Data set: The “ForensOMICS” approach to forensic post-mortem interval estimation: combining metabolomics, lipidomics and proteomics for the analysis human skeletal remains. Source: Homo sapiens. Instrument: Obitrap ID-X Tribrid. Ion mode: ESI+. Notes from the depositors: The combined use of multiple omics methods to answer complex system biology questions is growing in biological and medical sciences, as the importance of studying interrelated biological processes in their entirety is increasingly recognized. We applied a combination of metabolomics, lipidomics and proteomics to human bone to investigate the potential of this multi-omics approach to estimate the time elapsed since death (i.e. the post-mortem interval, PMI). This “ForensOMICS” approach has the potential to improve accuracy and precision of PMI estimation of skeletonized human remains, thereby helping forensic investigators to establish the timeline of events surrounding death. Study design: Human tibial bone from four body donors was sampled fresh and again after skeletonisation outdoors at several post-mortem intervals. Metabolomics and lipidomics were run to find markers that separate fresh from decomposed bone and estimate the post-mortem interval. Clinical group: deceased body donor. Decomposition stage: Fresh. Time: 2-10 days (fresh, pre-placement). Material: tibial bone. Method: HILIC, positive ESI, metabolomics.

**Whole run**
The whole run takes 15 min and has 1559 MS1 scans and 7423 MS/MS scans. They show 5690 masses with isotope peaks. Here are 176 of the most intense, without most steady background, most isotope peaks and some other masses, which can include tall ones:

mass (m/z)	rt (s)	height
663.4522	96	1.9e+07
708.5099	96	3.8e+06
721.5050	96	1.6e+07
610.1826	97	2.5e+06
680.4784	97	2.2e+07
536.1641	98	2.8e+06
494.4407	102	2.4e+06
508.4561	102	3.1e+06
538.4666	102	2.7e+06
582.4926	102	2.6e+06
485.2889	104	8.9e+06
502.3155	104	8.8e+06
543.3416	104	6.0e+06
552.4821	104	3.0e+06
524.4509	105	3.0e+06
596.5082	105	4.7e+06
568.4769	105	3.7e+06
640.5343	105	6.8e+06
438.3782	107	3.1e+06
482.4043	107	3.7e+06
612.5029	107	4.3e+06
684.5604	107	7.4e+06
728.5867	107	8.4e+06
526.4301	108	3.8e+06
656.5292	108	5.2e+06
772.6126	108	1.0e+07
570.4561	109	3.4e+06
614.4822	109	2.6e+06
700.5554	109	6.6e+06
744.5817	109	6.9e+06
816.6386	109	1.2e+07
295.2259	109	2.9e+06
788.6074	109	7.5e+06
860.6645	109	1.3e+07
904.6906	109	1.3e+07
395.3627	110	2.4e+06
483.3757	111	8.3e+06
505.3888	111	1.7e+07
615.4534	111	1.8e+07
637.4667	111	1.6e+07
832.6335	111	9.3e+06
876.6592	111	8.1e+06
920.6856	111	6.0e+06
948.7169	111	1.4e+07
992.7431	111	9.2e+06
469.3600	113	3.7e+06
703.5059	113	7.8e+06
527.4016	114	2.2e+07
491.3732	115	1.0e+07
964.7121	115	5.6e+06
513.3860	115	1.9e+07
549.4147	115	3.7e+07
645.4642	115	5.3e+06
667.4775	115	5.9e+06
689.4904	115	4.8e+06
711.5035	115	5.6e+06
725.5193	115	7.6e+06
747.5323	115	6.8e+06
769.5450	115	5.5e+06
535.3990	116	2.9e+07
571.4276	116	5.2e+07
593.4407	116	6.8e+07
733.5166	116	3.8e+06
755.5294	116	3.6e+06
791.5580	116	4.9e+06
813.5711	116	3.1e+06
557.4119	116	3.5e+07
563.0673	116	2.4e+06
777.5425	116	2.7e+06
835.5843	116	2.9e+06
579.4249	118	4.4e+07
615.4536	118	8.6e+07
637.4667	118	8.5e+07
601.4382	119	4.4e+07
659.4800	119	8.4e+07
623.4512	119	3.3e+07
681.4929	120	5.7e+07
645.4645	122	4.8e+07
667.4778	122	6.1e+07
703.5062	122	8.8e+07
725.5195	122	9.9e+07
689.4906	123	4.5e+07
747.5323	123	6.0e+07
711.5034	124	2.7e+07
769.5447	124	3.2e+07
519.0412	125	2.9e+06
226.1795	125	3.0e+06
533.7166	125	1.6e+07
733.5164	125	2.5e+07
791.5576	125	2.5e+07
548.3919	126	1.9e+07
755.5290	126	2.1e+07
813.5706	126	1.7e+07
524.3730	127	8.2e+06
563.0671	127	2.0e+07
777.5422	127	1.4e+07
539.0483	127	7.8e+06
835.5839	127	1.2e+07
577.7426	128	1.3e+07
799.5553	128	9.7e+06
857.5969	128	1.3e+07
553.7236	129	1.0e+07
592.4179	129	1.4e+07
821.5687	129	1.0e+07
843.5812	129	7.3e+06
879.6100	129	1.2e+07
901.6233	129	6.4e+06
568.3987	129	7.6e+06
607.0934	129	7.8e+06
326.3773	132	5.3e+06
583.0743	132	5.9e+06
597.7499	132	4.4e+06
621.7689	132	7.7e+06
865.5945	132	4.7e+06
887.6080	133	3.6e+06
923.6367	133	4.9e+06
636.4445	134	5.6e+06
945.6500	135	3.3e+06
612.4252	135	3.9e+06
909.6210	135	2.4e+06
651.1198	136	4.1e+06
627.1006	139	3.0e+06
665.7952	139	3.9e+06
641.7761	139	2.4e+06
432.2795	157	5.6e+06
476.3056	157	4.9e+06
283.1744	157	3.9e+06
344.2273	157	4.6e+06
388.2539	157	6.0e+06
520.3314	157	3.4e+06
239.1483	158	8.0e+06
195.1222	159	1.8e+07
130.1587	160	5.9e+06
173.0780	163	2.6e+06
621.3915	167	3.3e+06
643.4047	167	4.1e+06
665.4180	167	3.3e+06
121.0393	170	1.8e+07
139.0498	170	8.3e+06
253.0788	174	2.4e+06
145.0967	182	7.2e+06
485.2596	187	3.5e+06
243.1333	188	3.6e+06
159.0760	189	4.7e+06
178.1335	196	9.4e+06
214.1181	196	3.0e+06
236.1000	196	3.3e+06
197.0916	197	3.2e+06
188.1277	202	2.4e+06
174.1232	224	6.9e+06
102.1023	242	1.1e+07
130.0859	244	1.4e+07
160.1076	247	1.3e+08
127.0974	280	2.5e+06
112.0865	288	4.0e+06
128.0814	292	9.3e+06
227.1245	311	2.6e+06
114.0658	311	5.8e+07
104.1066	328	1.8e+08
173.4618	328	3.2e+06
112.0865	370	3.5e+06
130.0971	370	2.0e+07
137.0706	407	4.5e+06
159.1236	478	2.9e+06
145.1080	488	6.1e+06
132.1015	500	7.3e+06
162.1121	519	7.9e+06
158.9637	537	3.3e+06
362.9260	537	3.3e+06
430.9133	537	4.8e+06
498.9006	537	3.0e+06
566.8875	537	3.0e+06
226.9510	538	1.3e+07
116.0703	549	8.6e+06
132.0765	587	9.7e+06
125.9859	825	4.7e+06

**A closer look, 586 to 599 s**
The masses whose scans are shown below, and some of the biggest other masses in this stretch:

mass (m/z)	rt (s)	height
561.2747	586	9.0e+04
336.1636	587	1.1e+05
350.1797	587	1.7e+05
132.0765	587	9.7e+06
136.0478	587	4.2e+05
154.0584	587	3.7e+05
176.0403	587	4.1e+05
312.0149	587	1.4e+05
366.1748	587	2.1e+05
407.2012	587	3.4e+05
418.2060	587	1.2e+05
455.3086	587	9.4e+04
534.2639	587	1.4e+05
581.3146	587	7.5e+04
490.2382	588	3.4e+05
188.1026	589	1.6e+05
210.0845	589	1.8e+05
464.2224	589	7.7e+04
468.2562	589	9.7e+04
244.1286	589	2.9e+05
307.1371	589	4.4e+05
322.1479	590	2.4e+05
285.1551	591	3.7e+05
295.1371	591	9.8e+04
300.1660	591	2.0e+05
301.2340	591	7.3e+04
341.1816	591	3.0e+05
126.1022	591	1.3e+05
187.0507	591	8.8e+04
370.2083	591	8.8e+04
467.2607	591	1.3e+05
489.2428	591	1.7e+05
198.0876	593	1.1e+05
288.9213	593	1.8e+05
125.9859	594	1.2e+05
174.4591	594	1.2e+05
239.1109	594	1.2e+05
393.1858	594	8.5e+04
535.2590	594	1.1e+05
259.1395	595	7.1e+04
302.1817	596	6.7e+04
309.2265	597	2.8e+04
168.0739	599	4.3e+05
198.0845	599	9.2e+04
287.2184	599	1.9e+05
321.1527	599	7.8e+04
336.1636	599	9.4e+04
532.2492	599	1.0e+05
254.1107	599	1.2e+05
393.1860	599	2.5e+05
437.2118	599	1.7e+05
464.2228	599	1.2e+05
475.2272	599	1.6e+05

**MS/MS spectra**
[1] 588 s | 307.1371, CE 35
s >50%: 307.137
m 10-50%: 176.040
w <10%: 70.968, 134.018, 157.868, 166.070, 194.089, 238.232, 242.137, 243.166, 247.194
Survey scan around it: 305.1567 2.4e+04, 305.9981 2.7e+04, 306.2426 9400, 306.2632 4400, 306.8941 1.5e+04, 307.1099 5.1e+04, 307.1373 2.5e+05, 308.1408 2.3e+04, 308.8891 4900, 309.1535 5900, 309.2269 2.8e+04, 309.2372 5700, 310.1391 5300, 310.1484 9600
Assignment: Best ion formula, uncertain: C12H20N4NaO4+. A better scan would help confirm this.

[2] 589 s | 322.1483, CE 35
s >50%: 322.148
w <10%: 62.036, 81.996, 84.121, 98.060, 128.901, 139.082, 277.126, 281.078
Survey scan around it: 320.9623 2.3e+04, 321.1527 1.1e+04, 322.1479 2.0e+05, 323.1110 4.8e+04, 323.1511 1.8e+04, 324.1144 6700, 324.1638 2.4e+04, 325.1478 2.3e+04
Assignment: Best ion formula, uncertain: C12H21N5NaO4+. A better scan would help confirm this.
Peak formulas, by exact mass: 322.148 C12H21N5NaO4+ (precursor); 277.126 C11H18N4NaO3+ loss of CH3NO; 98.060 C5H8NO+

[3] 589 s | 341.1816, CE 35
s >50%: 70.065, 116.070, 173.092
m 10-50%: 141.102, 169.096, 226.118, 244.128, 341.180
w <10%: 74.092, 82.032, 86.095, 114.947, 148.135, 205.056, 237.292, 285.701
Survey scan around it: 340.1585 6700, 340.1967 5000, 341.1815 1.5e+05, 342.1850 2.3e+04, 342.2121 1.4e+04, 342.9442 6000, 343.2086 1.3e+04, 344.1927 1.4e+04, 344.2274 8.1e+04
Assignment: Ion C15H25N4O5+, likely [M+H]+ of C15H24N4O5; structure open.
Peak formulas, by exact mass: 341.180 C15H25N4O5+ (precursor); 244.128 C10H18N3O4+ loss of C5H7NO; 226.118 C10H16N3O3+; 205.056 C5H9N4O5+; 173.092 C7H13N2O3+; 169.096 C8H13N2O2+; 141.102 C7H13N2O+; 116.070 C5H10NO2+; 86.095 C5H12N+; 70.065 C4H8N+
Structure candidates for C15H24N4O5 [M+H]+, most likely first: CC(NC(=O)C1CCCN1)C(=O)NCC(=O)N1CCCC1C(=O)O (in silico), p=0.23; not listed, p=0.77

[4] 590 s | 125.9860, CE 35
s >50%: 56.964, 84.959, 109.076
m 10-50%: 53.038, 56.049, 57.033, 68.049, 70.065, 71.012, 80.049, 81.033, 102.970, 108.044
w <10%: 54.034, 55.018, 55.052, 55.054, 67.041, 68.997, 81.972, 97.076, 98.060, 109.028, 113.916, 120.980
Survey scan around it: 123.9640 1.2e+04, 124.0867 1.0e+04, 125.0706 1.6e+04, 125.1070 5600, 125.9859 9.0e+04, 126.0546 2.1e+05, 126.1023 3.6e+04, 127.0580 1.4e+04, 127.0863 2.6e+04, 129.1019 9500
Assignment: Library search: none. Formula: undetermined. The spectrum may be mixed.

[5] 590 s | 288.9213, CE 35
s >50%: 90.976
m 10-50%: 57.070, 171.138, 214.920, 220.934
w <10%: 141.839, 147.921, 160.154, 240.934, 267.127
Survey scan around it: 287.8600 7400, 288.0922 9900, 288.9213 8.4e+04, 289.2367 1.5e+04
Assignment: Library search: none. Formula: undetermined. Losses from the precursor: C2H2O3 to 214.920.

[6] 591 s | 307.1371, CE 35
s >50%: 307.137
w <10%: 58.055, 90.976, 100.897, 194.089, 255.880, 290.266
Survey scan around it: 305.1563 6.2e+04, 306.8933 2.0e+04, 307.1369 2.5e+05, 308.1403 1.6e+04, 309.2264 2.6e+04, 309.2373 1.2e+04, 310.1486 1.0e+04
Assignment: Best ion formula, uncertain: C12H20N4NaO4+. A better scan would help confirm this.

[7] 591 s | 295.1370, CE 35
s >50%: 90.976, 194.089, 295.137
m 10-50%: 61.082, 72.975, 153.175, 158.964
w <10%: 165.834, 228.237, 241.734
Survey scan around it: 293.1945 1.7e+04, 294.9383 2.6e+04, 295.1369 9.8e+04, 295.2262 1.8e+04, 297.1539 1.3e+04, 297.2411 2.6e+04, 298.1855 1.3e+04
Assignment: Best ion formula, uncertain: C11H20N4NaO4+. Another ion of the same compound would help confirm this.

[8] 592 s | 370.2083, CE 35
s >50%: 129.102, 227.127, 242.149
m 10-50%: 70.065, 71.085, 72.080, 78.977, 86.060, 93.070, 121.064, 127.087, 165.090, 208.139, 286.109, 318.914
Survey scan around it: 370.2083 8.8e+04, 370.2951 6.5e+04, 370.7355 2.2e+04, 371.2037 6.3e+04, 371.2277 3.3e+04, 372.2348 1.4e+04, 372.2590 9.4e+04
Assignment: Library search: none. Formula: undetermined.

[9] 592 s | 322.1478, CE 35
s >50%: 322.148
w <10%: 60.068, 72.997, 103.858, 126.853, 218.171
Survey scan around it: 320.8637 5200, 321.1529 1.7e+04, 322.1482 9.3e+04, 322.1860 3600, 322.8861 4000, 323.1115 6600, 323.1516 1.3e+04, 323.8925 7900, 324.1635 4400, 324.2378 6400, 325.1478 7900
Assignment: Best ion formula, uncertain: C12H21N5NaO4+. A better scan would help confirm this.

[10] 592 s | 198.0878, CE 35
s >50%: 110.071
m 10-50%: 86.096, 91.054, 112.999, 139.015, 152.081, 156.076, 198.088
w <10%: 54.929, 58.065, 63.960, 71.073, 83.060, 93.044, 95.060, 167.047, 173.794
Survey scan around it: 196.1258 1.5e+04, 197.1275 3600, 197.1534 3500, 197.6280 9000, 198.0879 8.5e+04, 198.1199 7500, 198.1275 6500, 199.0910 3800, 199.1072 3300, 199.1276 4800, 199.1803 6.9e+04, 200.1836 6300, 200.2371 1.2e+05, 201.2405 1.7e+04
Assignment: Ion C8H12N3O3+, likely [M+H]+ of C8H11N3O3; structure open.
Peak formulas, by exact mass: 198.088 C8H12N3O3+ (precursor); 156.076 C6H10N3O2+ loss of C2H2O; 152.081 C7H10N3O+ loss of CH2O2; 110.071 C5H8N3+ loss of C3H4O3; 95.060 C5H7N2+; 93.044 C5H5N2+; 91.054 C7H7+; 86.096 C5H12N+; 83.060 C4H7N2+; 58.065 C3H8N+
Structure candidates for C8H11N3O3 [M+H]+, most likely first: N-Acetylhistidine, CC(=O)NC(Cc1cnc[nH]1)C(=O)O, p=0.33; not listed, p=0.67

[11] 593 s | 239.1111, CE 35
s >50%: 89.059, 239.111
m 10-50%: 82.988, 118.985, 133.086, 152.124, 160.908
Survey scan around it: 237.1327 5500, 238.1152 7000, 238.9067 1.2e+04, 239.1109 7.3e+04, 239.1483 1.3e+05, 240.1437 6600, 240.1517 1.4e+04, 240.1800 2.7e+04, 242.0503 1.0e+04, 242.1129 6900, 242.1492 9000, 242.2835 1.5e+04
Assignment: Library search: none. Formula: undetermined. The spectrum may be mixed.

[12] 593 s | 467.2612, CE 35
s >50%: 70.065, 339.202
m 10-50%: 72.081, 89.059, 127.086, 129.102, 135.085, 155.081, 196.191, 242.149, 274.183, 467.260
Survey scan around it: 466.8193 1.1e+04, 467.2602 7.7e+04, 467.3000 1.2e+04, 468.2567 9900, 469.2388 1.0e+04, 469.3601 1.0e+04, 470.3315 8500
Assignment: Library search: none. Formula: undetermined.

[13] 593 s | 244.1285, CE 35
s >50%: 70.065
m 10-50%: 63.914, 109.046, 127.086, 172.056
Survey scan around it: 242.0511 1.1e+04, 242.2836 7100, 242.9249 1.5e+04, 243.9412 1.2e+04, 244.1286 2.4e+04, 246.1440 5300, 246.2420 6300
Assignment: Best ion formula, uncertain: C10H18N3O4+.
Peak formulas, by exact mass: 127.086 C6H11N2O+; 70.065 C4H8N+
Structure candidates for C10H17N3O4 [M+H]+, most likely first: Gly-Pro-Ala, CC(NC(=O)C1CCCN1C(=O)CN)C(=O)O, p=0.40; Pro-Gly-Ala, CC(NC(=O)CNC(=O)C1CCCN1)C(=O)O, p=0.06; not listed, p=0.54

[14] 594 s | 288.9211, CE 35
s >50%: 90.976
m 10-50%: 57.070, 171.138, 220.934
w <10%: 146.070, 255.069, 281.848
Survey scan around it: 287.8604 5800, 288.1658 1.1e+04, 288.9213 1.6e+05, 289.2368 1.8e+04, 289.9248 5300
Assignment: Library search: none. Formula: undetermined.

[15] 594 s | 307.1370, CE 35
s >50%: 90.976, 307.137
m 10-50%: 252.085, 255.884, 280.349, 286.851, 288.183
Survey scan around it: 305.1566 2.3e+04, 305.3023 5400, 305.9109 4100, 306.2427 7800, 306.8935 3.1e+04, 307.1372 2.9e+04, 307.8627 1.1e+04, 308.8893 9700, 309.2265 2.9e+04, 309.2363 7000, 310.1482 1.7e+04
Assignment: Best ion formula, uncertain: C12H20N4NaO4+. A better scan would help confirm this. Much of the strong signal is not assigned to this ion. The spectrum may be mixed.

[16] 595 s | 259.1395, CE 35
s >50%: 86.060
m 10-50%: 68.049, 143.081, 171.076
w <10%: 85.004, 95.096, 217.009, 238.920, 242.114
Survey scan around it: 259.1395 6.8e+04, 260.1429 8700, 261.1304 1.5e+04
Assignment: Ion C10H19N4O4+, likely [M+H]+ of C10H18N4O4; structure open.
Peak formulas, by exact mass: 171.076 C7H11N2O3+ loss of C3H8N2O; 143.081 C6H11N2O2+; 86.060 C4H8NO+; 68.049 C4H6N+
Structure candidates for C10H18N4O4 [M+H]+, most likely first: CC(NC(=O)C1CC(O)CN1C(=O)CN)C(N)=O (in silico), p=0.14; CC(NC(=O)CNC(=O)C1CC(O)CN1)C(N)=O (in silico), p=0.04; not listed, p=0.82

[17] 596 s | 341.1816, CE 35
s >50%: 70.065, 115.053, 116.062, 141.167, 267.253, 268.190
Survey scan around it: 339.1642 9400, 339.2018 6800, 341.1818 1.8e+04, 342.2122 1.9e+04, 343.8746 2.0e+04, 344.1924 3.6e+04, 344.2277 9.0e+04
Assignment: Ion C15H25N4O5+, likely [M+H]+ of C15H24N4O5; structure open. A better scan would help confirm this.
Peak formulas, by exact mass: 116.062 C9H8+•; 115.053 C9H7+; 70.065 C4H8N+
Structure candidates for C15H24N4O5 [M+H]+, most likely first: CC(NC(=O)C1CCCN1)C(=O)NCC(=O)N1CCCC1C(=O)O (in silico), p=0.21; not listed, p=0.79

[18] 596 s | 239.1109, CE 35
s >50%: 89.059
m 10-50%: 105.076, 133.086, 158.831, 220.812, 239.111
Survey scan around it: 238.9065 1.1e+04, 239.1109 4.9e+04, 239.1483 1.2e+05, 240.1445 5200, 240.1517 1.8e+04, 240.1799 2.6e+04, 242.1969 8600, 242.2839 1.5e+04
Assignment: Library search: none. Formula: undetermined. The spectrum may be mixed.

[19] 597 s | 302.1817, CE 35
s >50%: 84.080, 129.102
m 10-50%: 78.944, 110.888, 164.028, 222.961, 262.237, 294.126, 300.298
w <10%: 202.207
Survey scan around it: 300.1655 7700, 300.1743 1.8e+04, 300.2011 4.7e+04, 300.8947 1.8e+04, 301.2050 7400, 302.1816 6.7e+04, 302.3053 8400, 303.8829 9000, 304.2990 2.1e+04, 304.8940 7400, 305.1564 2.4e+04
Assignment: Composition C12H24N5O4+; not identified further. Another ion of the same compound would help confirm this.
Peak formulas, by exact mass: 129.102 C6H13N2O+; 84.080 C5H10N+

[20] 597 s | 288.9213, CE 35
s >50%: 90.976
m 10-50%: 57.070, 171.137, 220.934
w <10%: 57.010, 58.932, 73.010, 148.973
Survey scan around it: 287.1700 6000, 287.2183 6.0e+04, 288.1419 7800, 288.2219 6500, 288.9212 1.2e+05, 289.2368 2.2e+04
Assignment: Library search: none. Formula: undetermined.

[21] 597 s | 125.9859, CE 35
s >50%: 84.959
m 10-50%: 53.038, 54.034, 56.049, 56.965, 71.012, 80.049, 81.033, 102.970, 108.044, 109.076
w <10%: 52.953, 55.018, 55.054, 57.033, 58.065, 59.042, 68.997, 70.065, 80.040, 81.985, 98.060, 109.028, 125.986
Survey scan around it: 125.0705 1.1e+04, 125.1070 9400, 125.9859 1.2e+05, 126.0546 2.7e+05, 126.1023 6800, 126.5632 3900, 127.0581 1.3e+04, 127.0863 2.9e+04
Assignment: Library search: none. Formula: undetermined. The spectrum may be mixed.

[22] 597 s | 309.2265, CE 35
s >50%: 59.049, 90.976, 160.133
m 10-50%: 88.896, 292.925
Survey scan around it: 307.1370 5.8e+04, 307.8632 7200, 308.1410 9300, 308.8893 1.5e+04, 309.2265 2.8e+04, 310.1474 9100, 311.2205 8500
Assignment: Tentatively PPG (5), CC(O)COC(C)COC(C)COC(C)COC(C)CO (C15H32O6, [M+H]+). Much of the strong signal is not assigned to this ion.

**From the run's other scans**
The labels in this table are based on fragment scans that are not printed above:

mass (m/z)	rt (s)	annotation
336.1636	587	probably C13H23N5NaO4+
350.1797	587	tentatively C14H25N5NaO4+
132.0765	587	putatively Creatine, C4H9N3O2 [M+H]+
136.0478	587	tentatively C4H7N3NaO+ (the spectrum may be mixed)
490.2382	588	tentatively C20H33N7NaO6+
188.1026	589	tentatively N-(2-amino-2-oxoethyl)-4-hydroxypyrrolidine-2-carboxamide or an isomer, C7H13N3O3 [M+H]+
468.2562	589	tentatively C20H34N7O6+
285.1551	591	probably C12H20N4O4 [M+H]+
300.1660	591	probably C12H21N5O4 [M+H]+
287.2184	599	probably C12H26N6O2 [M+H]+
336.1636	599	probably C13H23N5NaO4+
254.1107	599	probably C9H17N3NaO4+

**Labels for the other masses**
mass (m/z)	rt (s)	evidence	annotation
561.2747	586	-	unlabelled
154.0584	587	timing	probably [M+Na]+ of the molecule that gives 132.0765 (putatively Creatine)
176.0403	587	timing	probably [M+2Na-H]+ of the molecule that gives 132.0765 (putatively Creatine)
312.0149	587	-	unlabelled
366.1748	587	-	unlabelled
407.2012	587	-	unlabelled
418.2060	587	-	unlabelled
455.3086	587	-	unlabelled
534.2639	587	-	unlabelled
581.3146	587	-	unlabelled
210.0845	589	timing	probably [M+Na]+ of the molecule that gives 188.1026 (C7H13N3O3)
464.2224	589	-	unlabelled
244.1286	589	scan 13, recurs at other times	tentatively C10H18N3O4+ (perhaps background, or a peak's tail)
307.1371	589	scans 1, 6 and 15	tentatively C12H20N4NaO4+
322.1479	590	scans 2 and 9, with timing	probably [M+Na]+ of the molecule that gives 300.1660 (C12H21N5O4)
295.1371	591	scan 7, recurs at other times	tentatively C11H20N4NaO4+ (perhaps background, or a peak's tail)
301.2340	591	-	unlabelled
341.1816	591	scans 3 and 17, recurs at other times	probably C15H24N4O5 [M+H]+ (perhaps background, or a peak's tail)
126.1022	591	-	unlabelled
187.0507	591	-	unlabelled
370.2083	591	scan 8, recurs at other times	unlabelled (perhaps background, or a peak's tail)
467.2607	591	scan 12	unlabelled
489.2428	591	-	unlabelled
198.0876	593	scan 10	probably C8H11N3O3 [M+H]+
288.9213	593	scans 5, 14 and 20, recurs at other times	unlabelled (perhaps background, or a peak's tail)
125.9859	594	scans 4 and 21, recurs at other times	unlabelled (perhaps background, or a peak's tail)
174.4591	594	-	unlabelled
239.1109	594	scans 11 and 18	unlabelled
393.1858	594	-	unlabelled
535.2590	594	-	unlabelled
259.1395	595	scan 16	probably C10H18N4O4 [M+H]+
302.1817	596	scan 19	probably C12H24N5O4+
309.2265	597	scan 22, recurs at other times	tentatively PPG (5), C15H32O6 [M+H]+ (the spectrum may be mixed), usually a lab contaminant (perhaps background, or a peak's tail)
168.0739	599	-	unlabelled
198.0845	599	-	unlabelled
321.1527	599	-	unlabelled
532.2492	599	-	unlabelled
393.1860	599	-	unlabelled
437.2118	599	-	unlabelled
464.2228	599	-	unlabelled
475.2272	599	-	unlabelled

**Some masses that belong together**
- At 587 s, 3 masses probably come from one molecule, putatively Creatine (C4H9N3O2): 132.0765 [M+H]+, 154.0584 [M+Na]+ and 176.0403 [M+2Na-H]+.
- At 589 s, 2 masses probably come from one molecule, tentatively N-(2-amino-2-oxoethyl)-4-hydroxypyrrolidine-2-carboxamide or an isomer (C7H13N3O3): 188.1026 [M+H]+ and 210.0845 [M+Na]+.
- At 591 s, 2 masses probably come from one molecule, C12H21N5O4: 300.1660 [M+H]+ and 322.1479 [M+Na]+.